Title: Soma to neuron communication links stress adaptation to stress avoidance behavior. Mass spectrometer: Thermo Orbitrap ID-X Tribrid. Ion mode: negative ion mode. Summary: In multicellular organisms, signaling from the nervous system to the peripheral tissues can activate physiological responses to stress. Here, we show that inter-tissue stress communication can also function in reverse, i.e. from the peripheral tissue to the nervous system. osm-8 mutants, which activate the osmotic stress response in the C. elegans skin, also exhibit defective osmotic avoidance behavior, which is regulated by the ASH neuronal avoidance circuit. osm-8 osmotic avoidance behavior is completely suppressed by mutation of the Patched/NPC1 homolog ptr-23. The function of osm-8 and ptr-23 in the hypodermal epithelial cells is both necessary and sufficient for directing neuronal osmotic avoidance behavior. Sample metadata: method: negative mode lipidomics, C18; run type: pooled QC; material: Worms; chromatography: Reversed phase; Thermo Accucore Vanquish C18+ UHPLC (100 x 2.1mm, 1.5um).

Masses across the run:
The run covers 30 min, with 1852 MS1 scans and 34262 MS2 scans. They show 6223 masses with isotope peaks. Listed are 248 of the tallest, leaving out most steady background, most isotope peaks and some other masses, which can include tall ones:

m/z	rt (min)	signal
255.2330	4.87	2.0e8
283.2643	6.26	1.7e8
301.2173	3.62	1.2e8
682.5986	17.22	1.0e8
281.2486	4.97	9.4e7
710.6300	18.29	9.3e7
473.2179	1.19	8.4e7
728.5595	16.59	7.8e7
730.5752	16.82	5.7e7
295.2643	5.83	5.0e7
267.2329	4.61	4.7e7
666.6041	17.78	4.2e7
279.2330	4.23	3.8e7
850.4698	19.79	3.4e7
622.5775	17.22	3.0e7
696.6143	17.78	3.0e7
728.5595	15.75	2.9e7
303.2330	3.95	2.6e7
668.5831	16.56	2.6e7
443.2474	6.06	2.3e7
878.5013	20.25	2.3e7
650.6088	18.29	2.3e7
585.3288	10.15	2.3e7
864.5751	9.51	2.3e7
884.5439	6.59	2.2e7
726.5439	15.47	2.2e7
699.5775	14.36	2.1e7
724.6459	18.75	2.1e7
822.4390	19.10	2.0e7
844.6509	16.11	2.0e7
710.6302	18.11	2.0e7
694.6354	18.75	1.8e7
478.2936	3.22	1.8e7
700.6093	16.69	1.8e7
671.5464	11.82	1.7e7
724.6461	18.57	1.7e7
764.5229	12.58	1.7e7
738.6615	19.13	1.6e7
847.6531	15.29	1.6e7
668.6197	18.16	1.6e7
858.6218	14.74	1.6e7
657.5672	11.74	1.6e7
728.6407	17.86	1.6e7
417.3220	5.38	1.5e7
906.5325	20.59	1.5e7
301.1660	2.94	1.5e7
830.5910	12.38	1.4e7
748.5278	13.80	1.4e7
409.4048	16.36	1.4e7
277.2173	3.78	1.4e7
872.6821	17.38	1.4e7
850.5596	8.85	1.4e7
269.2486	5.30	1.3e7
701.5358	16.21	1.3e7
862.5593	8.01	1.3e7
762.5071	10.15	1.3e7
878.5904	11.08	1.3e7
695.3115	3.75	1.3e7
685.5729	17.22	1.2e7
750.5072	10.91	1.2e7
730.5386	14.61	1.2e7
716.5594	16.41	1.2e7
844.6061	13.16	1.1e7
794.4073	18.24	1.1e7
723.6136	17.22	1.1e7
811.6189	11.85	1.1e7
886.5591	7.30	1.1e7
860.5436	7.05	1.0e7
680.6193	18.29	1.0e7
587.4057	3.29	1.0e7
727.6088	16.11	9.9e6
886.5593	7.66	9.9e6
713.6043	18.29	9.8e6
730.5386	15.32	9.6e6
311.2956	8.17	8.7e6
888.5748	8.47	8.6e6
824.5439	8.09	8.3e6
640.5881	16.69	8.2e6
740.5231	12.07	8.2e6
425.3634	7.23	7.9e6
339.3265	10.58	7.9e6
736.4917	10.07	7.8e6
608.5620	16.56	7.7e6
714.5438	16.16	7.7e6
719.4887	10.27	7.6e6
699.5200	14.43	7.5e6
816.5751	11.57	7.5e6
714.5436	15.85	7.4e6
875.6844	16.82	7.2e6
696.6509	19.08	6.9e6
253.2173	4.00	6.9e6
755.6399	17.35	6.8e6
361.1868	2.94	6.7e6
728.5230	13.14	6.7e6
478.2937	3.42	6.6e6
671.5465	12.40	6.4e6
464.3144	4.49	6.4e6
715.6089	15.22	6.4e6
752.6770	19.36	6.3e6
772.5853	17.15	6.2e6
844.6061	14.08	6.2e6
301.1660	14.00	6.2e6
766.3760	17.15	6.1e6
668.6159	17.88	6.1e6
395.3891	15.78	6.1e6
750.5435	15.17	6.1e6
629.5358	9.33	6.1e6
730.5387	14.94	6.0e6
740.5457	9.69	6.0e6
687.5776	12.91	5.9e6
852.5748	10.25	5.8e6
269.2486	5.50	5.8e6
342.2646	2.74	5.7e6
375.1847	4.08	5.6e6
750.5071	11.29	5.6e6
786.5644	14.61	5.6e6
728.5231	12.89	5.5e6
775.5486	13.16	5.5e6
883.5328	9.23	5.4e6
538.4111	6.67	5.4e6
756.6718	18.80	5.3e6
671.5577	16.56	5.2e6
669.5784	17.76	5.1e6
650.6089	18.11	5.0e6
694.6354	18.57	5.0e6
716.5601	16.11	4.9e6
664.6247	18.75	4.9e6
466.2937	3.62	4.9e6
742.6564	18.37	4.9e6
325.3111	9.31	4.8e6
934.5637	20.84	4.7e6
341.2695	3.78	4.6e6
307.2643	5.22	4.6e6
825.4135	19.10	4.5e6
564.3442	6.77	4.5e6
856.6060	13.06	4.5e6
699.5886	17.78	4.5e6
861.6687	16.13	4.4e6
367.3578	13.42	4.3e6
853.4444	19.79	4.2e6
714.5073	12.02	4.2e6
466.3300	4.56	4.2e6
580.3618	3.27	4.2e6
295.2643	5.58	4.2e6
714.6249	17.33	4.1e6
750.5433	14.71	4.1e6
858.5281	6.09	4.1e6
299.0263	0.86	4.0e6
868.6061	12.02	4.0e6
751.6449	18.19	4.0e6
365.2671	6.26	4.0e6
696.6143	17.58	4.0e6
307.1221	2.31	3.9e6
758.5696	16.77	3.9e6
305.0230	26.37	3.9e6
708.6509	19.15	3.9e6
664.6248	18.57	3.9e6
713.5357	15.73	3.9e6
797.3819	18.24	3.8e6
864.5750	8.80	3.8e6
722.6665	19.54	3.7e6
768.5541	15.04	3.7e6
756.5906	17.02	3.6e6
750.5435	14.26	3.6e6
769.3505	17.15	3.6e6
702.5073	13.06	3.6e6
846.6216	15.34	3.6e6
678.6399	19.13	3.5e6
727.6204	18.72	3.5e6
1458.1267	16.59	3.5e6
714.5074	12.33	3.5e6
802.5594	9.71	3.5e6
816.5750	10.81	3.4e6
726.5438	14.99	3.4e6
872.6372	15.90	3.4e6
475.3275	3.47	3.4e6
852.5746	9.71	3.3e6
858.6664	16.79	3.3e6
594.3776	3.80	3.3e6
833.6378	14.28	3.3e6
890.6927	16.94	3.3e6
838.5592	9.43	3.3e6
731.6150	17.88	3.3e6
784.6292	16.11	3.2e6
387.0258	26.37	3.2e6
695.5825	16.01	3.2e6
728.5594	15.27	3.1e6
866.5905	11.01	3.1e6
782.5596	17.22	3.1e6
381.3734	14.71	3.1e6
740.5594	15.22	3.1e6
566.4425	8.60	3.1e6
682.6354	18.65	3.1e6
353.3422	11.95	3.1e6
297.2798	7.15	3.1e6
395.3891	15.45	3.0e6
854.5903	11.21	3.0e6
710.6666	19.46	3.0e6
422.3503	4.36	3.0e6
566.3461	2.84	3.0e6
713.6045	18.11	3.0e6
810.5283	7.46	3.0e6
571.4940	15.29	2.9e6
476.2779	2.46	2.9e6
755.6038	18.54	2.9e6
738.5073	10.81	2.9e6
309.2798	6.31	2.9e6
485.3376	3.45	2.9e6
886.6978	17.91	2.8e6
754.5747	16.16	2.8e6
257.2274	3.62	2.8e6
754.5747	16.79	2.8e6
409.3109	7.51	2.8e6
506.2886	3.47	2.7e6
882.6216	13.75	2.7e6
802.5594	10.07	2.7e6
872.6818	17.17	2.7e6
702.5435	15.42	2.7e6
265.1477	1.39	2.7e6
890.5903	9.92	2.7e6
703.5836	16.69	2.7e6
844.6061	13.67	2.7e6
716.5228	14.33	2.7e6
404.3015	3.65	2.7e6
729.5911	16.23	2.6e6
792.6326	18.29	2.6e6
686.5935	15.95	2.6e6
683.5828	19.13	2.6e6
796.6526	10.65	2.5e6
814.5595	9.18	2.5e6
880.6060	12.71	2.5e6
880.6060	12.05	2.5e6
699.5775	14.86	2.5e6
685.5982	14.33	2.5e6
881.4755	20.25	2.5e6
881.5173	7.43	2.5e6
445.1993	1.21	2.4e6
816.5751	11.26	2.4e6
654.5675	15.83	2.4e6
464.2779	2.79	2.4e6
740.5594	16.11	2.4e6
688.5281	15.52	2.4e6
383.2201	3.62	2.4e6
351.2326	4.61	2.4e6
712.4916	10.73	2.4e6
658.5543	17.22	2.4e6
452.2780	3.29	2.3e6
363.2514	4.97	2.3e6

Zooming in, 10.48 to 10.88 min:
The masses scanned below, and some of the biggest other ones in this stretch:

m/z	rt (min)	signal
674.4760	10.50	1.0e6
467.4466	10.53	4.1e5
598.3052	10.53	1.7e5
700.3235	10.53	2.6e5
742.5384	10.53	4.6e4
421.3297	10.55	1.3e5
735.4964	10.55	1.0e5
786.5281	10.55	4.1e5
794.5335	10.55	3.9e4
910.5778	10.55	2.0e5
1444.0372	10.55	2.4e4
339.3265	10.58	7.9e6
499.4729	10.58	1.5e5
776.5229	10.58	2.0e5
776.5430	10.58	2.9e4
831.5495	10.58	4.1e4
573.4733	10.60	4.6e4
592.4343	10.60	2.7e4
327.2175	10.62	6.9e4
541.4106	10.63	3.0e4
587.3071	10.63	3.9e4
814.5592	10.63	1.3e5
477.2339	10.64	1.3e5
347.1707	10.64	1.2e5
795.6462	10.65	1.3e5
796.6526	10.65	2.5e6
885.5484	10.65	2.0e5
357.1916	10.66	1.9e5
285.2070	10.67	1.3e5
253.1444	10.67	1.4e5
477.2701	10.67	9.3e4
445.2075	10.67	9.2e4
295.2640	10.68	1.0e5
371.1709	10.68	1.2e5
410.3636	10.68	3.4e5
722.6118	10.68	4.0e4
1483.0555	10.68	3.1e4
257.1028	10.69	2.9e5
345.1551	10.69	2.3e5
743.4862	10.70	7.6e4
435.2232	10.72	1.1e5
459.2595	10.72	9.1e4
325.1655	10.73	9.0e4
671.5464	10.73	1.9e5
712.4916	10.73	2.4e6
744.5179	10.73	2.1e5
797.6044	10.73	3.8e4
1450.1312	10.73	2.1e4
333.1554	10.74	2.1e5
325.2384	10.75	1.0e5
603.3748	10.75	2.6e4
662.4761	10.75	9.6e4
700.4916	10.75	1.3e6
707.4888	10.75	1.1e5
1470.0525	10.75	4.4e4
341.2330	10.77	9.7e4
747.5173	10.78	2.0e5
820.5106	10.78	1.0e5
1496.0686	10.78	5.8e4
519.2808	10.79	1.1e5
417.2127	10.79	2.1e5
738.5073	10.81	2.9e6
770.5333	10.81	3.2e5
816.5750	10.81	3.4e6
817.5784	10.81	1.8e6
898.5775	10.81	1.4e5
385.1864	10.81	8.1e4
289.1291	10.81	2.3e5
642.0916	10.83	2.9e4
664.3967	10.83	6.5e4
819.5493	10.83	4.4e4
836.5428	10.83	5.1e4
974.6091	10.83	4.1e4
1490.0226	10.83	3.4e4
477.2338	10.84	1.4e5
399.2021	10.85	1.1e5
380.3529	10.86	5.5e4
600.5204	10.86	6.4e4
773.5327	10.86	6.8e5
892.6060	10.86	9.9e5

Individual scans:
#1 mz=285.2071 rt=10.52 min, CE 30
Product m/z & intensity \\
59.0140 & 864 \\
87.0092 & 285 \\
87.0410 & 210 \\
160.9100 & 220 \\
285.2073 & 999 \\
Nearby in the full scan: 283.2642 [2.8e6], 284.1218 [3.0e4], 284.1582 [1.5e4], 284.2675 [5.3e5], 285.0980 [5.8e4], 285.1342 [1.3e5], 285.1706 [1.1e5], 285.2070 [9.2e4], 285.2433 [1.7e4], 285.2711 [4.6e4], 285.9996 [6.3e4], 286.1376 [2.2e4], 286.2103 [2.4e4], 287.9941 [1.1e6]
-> The ion is C16H29O4-. Estimated probability 0.97.
Annotated peaks: 285.2073 C16H29O4- (precursor); 87.0092 C3H3O3-; 59.0140 C2H3O2-

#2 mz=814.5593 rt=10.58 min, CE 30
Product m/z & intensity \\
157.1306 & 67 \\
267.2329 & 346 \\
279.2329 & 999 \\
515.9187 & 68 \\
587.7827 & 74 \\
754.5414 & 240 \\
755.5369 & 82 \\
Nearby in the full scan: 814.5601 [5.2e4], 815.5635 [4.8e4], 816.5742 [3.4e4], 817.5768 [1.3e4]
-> [M+HCOO]- of PC 17:1_18:2, C43H80NO8P (rule-based lipid annotation).
Annotated peaks: 754.5414 C42H77NO8P-; 279.2329 C18H31O2-; 267.2329 C17H31O2-

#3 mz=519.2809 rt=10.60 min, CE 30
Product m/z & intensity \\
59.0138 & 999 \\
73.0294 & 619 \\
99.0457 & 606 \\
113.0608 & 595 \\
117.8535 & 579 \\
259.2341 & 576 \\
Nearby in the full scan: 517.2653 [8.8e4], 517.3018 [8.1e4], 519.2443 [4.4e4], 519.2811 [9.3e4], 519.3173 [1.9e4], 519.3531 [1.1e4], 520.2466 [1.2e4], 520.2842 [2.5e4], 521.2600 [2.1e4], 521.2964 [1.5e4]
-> The ion is C25H43O11-. A better scan would help confirm this. Estimated probability 0.91.
Annotated peaks: 113.0608 C6H9O2-; 99.0457 C5H7O2-; 73.0294 C3H5O2-; 59.0138 C2H3O2-

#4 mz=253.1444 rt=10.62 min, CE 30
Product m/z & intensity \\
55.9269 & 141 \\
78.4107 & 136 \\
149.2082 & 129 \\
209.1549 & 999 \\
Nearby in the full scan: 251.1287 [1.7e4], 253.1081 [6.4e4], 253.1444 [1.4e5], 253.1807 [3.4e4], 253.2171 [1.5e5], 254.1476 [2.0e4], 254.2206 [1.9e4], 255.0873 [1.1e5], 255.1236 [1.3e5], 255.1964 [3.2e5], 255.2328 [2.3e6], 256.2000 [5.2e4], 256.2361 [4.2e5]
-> Likely formula C14H22O4 ([M-H]-, ion C14H21O4-). A better scan would help confirm this. Estimated probability 0.81. The spectrum may be mixed.
Structure candidates for C14H22O4 [M-H]-, most likely first: C=C1C(=O)OC(CCCCCCCC)C1C(=O)O 23%; 4-methyl-2-octyl-5-oxo-2H-furan-3-carboxylic acid, CCCCCCCCC1OC(=O)C(C)=C1C(=O)O 3%; other 74%
Annotated peaks: 209.1549 C13H21O2-

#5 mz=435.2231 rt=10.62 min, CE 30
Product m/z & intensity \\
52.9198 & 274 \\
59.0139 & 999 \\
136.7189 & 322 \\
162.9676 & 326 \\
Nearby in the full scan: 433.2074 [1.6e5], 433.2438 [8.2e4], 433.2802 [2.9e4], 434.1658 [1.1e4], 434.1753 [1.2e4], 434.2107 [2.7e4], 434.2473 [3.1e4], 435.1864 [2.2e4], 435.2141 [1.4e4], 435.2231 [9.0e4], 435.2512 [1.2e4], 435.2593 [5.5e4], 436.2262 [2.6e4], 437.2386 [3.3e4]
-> Best ion formula, uncertain: C20H35O10-. Estimated probability 0.54. The spectrum may be mixed.
Annotated peaks: 59.0139 C2H3O2-

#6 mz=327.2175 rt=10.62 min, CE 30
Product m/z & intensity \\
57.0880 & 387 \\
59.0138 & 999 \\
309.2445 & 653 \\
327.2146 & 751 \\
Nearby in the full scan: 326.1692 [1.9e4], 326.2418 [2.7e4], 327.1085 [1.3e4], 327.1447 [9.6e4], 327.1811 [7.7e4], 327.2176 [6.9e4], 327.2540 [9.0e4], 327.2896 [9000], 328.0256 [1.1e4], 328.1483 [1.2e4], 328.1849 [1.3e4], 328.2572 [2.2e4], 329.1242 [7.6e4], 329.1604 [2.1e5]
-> Best ion formula, uncertain: C18H31O5-. The spectrum may be mixed.

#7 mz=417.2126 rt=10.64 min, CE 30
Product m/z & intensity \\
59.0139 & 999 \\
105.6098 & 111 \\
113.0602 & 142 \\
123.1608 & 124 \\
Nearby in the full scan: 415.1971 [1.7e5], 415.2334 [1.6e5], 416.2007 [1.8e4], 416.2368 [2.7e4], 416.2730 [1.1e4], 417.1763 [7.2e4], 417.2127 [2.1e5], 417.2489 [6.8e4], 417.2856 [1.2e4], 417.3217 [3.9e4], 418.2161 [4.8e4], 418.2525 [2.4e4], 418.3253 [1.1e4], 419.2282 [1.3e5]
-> Best ion formula, uncertain: C20H33O9-. Estimated probability 0.89.
Annotated peaks: 113.0602 C6H9O2-; 59.0139 C2H3O2-

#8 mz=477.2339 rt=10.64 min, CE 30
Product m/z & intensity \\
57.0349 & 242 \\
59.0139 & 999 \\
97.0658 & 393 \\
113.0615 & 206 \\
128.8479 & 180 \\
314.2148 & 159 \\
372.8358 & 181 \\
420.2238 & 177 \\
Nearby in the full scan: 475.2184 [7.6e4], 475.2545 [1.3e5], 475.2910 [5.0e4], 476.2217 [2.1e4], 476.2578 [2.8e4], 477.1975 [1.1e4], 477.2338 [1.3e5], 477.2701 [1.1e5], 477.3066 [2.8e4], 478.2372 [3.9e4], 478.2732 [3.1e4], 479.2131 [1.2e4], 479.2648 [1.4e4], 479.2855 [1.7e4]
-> Best ion formula, uncertain: C22H37O11-. Estimated probability 0.68. The spectrum may be mixed.
Annotated peaks: 113.0615 C6H9O2-; 97.0658 C6H9O-; 59.0139 C2H3O2-; 57.0349 C3H5O-

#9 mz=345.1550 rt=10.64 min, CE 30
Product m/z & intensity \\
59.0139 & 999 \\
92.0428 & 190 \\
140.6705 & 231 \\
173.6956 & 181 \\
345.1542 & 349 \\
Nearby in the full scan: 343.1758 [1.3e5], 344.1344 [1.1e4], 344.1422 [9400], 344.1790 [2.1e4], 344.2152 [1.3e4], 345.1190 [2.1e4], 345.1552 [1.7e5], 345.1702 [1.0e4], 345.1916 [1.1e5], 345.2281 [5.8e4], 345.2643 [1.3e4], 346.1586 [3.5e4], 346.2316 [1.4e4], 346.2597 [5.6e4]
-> The ion is C16H25O8-. A better scan would help confirm this. Estimated probability 0.96. The spectrum may be mixed.
Annotated peaks: 345.1542 C16H25O8- (precursor); 59.0139 C2H3O2-

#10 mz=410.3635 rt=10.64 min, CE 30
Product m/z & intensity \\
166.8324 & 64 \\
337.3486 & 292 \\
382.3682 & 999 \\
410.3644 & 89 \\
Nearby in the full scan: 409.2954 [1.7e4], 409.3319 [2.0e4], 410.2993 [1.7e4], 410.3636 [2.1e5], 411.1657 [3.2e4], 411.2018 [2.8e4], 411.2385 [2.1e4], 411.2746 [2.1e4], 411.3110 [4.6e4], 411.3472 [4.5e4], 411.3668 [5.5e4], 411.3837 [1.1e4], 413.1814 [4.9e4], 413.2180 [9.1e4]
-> The ion is C25H48NO3-. Estimated probability 0.93.
Annotated peaks: 410.3644 C25H48NO3- (precursor); 382.3682 C24H48NO2-; 337.3486 C23H45O-

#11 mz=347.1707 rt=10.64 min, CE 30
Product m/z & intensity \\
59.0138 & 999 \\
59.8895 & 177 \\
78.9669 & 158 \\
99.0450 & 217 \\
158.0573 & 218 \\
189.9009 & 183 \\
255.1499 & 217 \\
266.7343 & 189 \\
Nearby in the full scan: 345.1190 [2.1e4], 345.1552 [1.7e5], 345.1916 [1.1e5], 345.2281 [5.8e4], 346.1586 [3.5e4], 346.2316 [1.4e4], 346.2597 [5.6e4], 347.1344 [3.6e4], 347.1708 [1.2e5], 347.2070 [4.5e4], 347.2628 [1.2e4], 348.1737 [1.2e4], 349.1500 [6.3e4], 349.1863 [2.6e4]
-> Best ion formula, uncertain: C16H27O8-. Estimated probability 0.65.
Annotated peaks: 99.0450 C5H7O2-; 59.0138 C2H3O2-

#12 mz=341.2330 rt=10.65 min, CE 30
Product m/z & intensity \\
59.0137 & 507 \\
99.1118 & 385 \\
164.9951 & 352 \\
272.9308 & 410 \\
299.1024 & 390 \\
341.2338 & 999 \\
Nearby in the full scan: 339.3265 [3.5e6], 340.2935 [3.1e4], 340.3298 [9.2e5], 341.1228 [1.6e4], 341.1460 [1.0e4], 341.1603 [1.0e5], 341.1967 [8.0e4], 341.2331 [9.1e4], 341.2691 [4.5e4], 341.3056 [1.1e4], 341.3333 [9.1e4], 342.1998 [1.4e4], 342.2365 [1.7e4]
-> Best ion formula, uncertain: C19H33O5-. The spectrum may be mixed.

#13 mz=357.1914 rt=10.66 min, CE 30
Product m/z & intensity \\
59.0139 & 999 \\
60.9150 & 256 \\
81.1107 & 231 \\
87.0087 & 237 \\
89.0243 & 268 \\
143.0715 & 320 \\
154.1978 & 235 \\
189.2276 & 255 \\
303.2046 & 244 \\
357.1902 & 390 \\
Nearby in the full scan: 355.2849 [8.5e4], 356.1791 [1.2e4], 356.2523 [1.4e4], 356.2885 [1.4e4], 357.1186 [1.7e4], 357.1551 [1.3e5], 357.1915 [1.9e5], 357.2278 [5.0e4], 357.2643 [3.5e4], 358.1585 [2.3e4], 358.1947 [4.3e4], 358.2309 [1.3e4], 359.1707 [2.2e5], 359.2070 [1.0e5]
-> The ion is C18H29O7-. A better scan would help confirm this. Estimated probability 0.97. The spectrum may be mixed.
Annotated peaks: 357.1902 C18H29O7- (precursor); 143.0715 C7H11O3-; 89.0243 C3H5O3-; 87.0087 C3H3O3-; 59.0139 C2H3O2-

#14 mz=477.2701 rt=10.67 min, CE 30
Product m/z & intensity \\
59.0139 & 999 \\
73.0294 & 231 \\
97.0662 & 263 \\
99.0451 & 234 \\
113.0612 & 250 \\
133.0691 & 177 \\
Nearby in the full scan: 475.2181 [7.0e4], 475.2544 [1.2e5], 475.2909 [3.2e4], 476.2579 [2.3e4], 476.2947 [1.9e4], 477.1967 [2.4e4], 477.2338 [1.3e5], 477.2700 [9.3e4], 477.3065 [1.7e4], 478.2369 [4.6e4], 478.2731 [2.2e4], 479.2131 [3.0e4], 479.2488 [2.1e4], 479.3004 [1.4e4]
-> Best ion formula, uncertain: C23H41O10-. Another ion of the same compound would help confirm this. Estimated probability 0.84. The spectrum may be mixed.
Annotated peaks: 113.0612 C6H9O2-; 99.0451 C5H7O2-; 97.0662 C6H9O-; 73.0294 C3H5O2-; 59.0139 C2H3O2-

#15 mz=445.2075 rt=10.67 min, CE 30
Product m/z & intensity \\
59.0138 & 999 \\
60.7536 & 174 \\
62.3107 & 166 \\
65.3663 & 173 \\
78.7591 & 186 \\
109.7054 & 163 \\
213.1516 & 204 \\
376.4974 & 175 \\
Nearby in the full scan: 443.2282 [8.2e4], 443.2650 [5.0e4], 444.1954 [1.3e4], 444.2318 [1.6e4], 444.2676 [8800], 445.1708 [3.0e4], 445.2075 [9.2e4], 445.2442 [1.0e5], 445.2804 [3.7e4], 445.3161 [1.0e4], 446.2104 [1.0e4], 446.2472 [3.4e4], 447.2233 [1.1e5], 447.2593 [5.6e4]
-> Best ion formula, uncertain: C21H33O10-. A better scan would help confirm this. The spectrum may be mixed.

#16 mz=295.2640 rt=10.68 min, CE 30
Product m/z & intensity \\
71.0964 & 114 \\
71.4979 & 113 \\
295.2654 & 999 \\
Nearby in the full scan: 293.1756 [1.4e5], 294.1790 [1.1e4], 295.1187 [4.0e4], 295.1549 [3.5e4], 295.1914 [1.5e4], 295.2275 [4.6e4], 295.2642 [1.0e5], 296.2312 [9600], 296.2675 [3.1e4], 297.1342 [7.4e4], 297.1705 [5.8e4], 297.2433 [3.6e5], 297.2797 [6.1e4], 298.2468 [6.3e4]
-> Best ion formula, uncertain: C19H35O2-. A better scan would help confirm this. The spectrum may be mixed.

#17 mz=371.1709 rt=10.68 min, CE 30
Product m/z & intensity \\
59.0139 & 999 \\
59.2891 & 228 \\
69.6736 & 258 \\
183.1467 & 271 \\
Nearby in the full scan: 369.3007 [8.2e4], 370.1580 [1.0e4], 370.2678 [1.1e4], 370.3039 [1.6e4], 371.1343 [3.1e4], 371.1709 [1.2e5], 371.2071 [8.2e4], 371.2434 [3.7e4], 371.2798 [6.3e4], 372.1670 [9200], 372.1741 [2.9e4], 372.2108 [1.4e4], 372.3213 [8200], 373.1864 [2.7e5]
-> The ion is C18H27O8-. A better scan would help confirm this. Estimated probability 0.95. The spectrum may be mixed.
Annotated peaks: 59.0139 C2H3O2-

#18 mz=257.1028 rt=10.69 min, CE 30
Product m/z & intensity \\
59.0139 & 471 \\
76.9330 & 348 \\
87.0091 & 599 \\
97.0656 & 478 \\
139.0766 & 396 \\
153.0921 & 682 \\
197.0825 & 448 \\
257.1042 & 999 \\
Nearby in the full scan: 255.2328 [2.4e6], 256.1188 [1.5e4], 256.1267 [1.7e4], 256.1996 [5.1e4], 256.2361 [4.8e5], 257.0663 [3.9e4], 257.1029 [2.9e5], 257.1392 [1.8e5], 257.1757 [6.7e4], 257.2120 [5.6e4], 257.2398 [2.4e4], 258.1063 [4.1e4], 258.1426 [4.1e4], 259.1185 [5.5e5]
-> The ion is C12H17O6-. A better scan would help confirm this. Estimated probability 0.97. The spectrum may be mixed.
Annotated peaks: 257.1042 C12H17O6- (precursor); 197.0825 C10H13O4-; 153.0921 C9H13O2-; 139.0766 C8H11O2-; 97.0656 C6H9O-; 87.0091 C3H3O3-; 59.0139 C2H3O2-

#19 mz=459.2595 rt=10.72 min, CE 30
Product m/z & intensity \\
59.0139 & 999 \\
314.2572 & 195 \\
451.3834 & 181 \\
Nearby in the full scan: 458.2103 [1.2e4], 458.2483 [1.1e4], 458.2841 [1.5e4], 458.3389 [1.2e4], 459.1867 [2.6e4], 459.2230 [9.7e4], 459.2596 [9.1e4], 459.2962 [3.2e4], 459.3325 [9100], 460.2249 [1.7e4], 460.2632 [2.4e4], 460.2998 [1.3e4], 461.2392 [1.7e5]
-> Best ion formula, uncertain: C23H39O9-. Estimated probability 0.59. The spectrum may be mixed.
Annotated peaks: 59.0139 C2H3O2-

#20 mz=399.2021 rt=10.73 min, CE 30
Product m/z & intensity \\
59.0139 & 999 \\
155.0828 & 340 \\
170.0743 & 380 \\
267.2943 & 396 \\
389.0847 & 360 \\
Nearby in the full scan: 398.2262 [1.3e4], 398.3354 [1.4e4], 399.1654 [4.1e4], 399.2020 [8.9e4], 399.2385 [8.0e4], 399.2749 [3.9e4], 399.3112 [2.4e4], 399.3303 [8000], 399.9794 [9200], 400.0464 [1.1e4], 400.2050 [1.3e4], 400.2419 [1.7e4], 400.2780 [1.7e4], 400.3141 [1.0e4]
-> Best ion formula, uncertain: C20H31O8-. Estimated probability 0.54. The spectrum may be mixed.
Annotated peaks: 170.0743 C12H10O-•; 59.0139 C2H3O2-

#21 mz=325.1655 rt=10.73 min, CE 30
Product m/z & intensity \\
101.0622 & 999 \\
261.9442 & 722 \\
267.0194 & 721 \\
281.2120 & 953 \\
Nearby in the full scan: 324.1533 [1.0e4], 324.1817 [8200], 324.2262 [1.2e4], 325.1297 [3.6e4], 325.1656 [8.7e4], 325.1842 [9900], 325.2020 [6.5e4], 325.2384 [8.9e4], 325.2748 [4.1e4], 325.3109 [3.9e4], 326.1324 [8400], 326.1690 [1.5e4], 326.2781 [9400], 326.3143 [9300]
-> The ion is C17H25O6-. A better scan would help confirm this. The spectrum may be mixed.

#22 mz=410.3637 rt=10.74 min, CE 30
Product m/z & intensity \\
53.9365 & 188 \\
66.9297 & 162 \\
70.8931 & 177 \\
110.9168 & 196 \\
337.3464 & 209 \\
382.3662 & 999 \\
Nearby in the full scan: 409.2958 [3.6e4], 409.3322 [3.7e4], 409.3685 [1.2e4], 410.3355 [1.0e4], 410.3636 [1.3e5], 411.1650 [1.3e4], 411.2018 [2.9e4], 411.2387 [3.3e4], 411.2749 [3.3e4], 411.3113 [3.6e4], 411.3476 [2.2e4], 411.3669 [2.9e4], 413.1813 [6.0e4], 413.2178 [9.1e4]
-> The ion is C25H48NO3-. A better scan would help confirm this.

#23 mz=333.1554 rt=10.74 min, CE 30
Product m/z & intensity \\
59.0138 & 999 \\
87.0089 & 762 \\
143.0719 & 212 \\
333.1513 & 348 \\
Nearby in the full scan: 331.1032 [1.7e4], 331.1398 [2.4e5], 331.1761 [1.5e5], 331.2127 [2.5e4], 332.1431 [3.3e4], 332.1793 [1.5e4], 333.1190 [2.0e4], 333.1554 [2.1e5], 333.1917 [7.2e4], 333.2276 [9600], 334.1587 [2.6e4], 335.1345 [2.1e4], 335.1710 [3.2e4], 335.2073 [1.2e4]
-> Best ion formula, uncertain: C15H25O8-. Estimated probability 0.62.
Annotated peaks: 143.0719 C7H11O3-; 87.0089 C3H3O3-; 59.0138 C2H3O2-

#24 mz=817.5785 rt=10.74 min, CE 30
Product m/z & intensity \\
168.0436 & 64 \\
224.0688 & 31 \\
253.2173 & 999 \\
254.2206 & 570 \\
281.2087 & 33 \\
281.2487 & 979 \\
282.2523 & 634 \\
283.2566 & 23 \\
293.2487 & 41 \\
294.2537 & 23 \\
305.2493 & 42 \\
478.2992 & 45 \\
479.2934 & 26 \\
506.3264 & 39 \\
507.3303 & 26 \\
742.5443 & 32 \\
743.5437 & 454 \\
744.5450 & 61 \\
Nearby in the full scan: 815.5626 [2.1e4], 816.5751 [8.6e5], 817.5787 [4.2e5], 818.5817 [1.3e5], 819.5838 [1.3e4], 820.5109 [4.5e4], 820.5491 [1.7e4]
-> Probably PC 34:2, C42H80NO8P, as [M+CH3COO]-. The selected precursor is its M+1 isotope peak. Estimated probability 0.86.

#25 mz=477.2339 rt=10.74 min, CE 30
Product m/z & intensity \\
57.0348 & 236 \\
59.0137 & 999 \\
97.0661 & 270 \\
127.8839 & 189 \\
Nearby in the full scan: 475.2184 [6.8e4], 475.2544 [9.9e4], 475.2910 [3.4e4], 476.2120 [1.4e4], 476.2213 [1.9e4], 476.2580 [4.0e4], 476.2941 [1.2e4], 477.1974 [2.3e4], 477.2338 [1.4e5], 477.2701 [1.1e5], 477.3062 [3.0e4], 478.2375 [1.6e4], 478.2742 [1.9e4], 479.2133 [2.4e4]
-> Best ion formula, uncertain: C22H37O11-. Estimated probability 0.54. The spectrum may be mixed.
Annotated peaks: 97.0661 C6H9O-; 59.0137 C2H3O2-; 57.0348 C3H5O-

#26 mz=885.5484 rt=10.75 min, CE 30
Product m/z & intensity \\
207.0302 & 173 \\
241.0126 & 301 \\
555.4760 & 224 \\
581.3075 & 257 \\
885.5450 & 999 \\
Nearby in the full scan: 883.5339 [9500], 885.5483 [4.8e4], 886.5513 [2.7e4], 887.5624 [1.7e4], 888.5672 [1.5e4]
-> Likely formula C47H83O13P ([M-H]-, ion C47H82O13P-).

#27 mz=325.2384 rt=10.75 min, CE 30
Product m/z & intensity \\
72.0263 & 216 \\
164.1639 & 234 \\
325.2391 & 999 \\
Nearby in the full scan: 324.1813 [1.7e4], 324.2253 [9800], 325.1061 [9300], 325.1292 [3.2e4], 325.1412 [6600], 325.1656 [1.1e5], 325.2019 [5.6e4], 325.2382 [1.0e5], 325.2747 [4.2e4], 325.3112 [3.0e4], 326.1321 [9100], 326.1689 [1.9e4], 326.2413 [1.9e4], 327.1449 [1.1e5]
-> Best ion formula, uncertain: C19H33O4-. A better scan would help confirm this. The spectrum may be mixed.

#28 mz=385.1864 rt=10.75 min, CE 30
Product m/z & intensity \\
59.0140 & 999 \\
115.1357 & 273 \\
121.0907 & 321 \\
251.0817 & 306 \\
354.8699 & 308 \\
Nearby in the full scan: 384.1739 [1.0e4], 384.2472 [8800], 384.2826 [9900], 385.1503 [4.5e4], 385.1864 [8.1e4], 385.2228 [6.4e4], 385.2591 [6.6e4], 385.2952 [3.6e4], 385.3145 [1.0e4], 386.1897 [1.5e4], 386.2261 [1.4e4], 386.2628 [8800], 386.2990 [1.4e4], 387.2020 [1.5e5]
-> Best ion formula, uncertain: C19H29O8-. The spectrum may be mixed.

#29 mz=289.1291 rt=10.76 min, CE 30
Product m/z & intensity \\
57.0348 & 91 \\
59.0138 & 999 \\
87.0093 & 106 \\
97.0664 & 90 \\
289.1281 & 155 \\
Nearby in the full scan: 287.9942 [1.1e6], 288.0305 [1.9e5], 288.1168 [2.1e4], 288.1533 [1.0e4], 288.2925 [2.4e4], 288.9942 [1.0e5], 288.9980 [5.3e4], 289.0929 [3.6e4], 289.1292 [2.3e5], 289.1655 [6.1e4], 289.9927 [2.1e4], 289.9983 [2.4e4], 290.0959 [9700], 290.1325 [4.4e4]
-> Best ion formula, uncertain: C13H21O7-. Estimated probability 0.77. The spectrum may be mixed.
Annotated peaks: 289.1281 C13H21O7- (precursor); 97.0664 C6H9O-; 87.0093 C3H3O3-; 59.0138 C2H3O2-; 57.0348 C3H5O-

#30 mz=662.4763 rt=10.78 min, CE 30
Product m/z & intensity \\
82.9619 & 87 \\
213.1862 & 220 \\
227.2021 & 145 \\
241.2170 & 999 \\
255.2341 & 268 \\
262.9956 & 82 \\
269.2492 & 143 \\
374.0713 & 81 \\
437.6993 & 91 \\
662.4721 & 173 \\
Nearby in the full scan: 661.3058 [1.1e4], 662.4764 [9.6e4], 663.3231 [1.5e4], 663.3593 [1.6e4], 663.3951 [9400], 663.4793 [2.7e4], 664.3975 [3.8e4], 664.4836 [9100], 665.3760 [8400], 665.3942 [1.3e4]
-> The ion is C35H69NO8P-. Estimated probability 0.99. Class: Glycerophospholipids.
Annotated peaks: 662.4721 C35H69NO8P- (precursor); 269.2492 C17H33O2-; 241.2170 C15H29O2-; 227.2021 C14H27O2-; 213.1862 C13H25O2-

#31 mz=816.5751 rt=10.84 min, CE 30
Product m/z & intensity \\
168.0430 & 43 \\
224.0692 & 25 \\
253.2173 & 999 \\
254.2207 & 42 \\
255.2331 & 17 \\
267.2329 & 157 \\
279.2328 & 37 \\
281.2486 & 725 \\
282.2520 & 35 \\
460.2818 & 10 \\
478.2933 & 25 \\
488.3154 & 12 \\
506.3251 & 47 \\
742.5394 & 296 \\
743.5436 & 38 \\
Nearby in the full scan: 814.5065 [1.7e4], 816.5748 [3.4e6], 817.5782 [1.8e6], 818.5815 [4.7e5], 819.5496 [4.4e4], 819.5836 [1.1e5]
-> The fragments point to phosphatidylcholine: PC 16:1_18:1, C42H80NO8P, [M+CH3COO]-.
Annotated peaks: 742.5394 C41H77NO8P-; 506.3251 C25H49NO7P-; 281.2486 C18H33O2-; 267.2329 C17H31O2-; 253.2173 C16H29O2-; 168.0430 C4H11NO4P-

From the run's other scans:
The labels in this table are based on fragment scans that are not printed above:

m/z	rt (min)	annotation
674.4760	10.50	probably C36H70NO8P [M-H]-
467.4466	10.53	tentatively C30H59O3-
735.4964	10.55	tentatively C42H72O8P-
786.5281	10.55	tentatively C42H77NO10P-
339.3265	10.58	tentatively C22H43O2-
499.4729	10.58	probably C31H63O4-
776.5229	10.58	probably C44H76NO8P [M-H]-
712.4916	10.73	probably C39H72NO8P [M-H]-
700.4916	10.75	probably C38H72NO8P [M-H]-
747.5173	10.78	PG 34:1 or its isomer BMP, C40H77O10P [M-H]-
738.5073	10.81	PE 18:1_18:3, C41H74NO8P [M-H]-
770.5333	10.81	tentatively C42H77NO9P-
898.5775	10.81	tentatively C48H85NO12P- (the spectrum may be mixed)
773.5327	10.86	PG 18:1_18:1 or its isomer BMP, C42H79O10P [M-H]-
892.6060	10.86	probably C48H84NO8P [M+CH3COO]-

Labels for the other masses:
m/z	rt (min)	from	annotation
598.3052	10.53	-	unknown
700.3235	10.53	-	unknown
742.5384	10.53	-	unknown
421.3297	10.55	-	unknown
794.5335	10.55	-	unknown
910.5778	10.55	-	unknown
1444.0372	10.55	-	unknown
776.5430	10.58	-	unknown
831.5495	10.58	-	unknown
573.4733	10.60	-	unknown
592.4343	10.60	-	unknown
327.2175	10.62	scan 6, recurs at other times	tentatively C18H31O5- (the spectrum may be mixed) (perhaps background, or a peak's tail)
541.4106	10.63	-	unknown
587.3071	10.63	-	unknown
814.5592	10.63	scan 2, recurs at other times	PC 17:1_18:2, C43H80NO8P [M+HCOO]- (perhaps background, or a peak's tail)
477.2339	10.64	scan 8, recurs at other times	tentatively C22H37O11- (the spectrum may be mixed) (perhaps background, or a peak's tail)
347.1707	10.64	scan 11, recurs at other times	tentatively C16H27O8- (perhaps background, or a peak's tail)
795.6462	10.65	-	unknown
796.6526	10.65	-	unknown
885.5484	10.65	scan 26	probably C47H83O13P [M-H]-
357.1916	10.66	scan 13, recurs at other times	probably C18H29O7- (the spectrum may be mixed) (perhaps background, or a peak's tail)
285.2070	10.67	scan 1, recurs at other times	C16H29O4- (perhaps background, or a peak's tail)
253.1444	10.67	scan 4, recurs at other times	probably C14H22O4 [M-H]- (the spectrum may be mixed) (perhaps background, or a peak's tail)
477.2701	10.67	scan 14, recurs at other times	tentatively C23H41O10- (the spectrum may be mixed) (perhaps background, or a peak's tail)
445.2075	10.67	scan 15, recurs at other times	tentatively C21H33O10- (the spectrum may be mixed) (perhaps background, or a peak's tail)
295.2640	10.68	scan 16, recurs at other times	tentatively C19H35O2- (the spectrum may be mixed) (perhaps background, or a peak's tail)
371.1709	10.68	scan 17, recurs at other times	probably C18H27O8- (the spectrum may be mixed) (perhaps background, or a peak's tail)
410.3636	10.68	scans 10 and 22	C25H48NO3-
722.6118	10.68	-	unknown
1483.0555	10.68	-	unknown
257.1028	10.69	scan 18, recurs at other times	probably C12H17O6- (the spectrum may be mixed) (perhaps background, or a peak's tail)
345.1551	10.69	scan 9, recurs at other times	probably C16H25O8- (the spectrum may be mixed) (perhaps background, or a peak's tail)
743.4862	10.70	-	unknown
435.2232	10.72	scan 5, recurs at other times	tentatively C20H35O10- (the spectrum may be mixed) (perhaps background, or a peak's tail)
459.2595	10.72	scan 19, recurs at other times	tentatively C23H39O9- (the spectrum may be mixed) (perhaps background, or a peak's tail)
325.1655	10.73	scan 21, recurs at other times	probably C17H25O6- (the spectrum may be mixed) (perhaps background, or a peak's tail)
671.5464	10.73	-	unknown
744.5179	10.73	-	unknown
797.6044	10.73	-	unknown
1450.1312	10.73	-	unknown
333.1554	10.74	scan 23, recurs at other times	tentatively C15H25O8- (perhaps background, or a peak's tail)
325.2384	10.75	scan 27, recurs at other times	tentatively C19H33O4- (the spectrum may be mixed) (perhaps background, or a peak's tail)
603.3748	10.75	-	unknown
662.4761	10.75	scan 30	C35H69NO8P-
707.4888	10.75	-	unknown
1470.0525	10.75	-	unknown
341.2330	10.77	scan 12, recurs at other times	tentatively C19H33O5- (the spectrum may be mixed) (perhaps background, or a peak's tail)
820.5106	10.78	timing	probably [M-H+CH3COONa]- of the molecule that gives 738.5073 (PE 18:1_18:3)
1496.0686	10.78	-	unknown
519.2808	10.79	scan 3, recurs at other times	probably C25H43O11- (perhaps background, or a peak's tail)
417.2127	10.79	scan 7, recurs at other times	tentatively C20H33O9- (perhaps background, or a peak's tail)
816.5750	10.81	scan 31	PC 16:1_18:1, C42H80NO8P [M+CH3COO]-
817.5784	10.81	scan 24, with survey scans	probably an isotope peak of 816.5750
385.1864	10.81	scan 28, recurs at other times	tentatively C19H29O8- (the spectrum may be mixed) (perhaps background, or a peak's tail)
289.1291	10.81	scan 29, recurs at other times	tentatively C13H21O7- (the spectrum may be mixed) (perhaps background, or a peak's tail)
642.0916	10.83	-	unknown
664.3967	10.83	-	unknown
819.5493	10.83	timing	probably [M+NO3]- of the molecule that gives 816.5750 (PC 16:1_18:1)
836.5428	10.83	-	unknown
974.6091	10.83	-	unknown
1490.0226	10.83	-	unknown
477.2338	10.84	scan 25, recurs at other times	tentatively C22H37O11- (the spectrum may be mixed) (perhaps background, or a peak's tail)
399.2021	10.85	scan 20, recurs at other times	tentatively C20H31O8- (the spectrum may be mixed) (perhaps background, or a peak's tail)
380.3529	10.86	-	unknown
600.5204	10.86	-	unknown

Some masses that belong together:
- At 10.81 min, 2 masses probably come from one molecule, PC 16:1_18:1 (C42H80NO8P): 816.5750 [M+CH3COO]- and 819.5493 [M+NO3]-.
- At 10.81 min, 2 masses probably come from one molecule, PE 18:1_18:3 (C41H74NO8P): 738.5073 [M-H]- and 820.5106 [M-H+CH3COONa]-.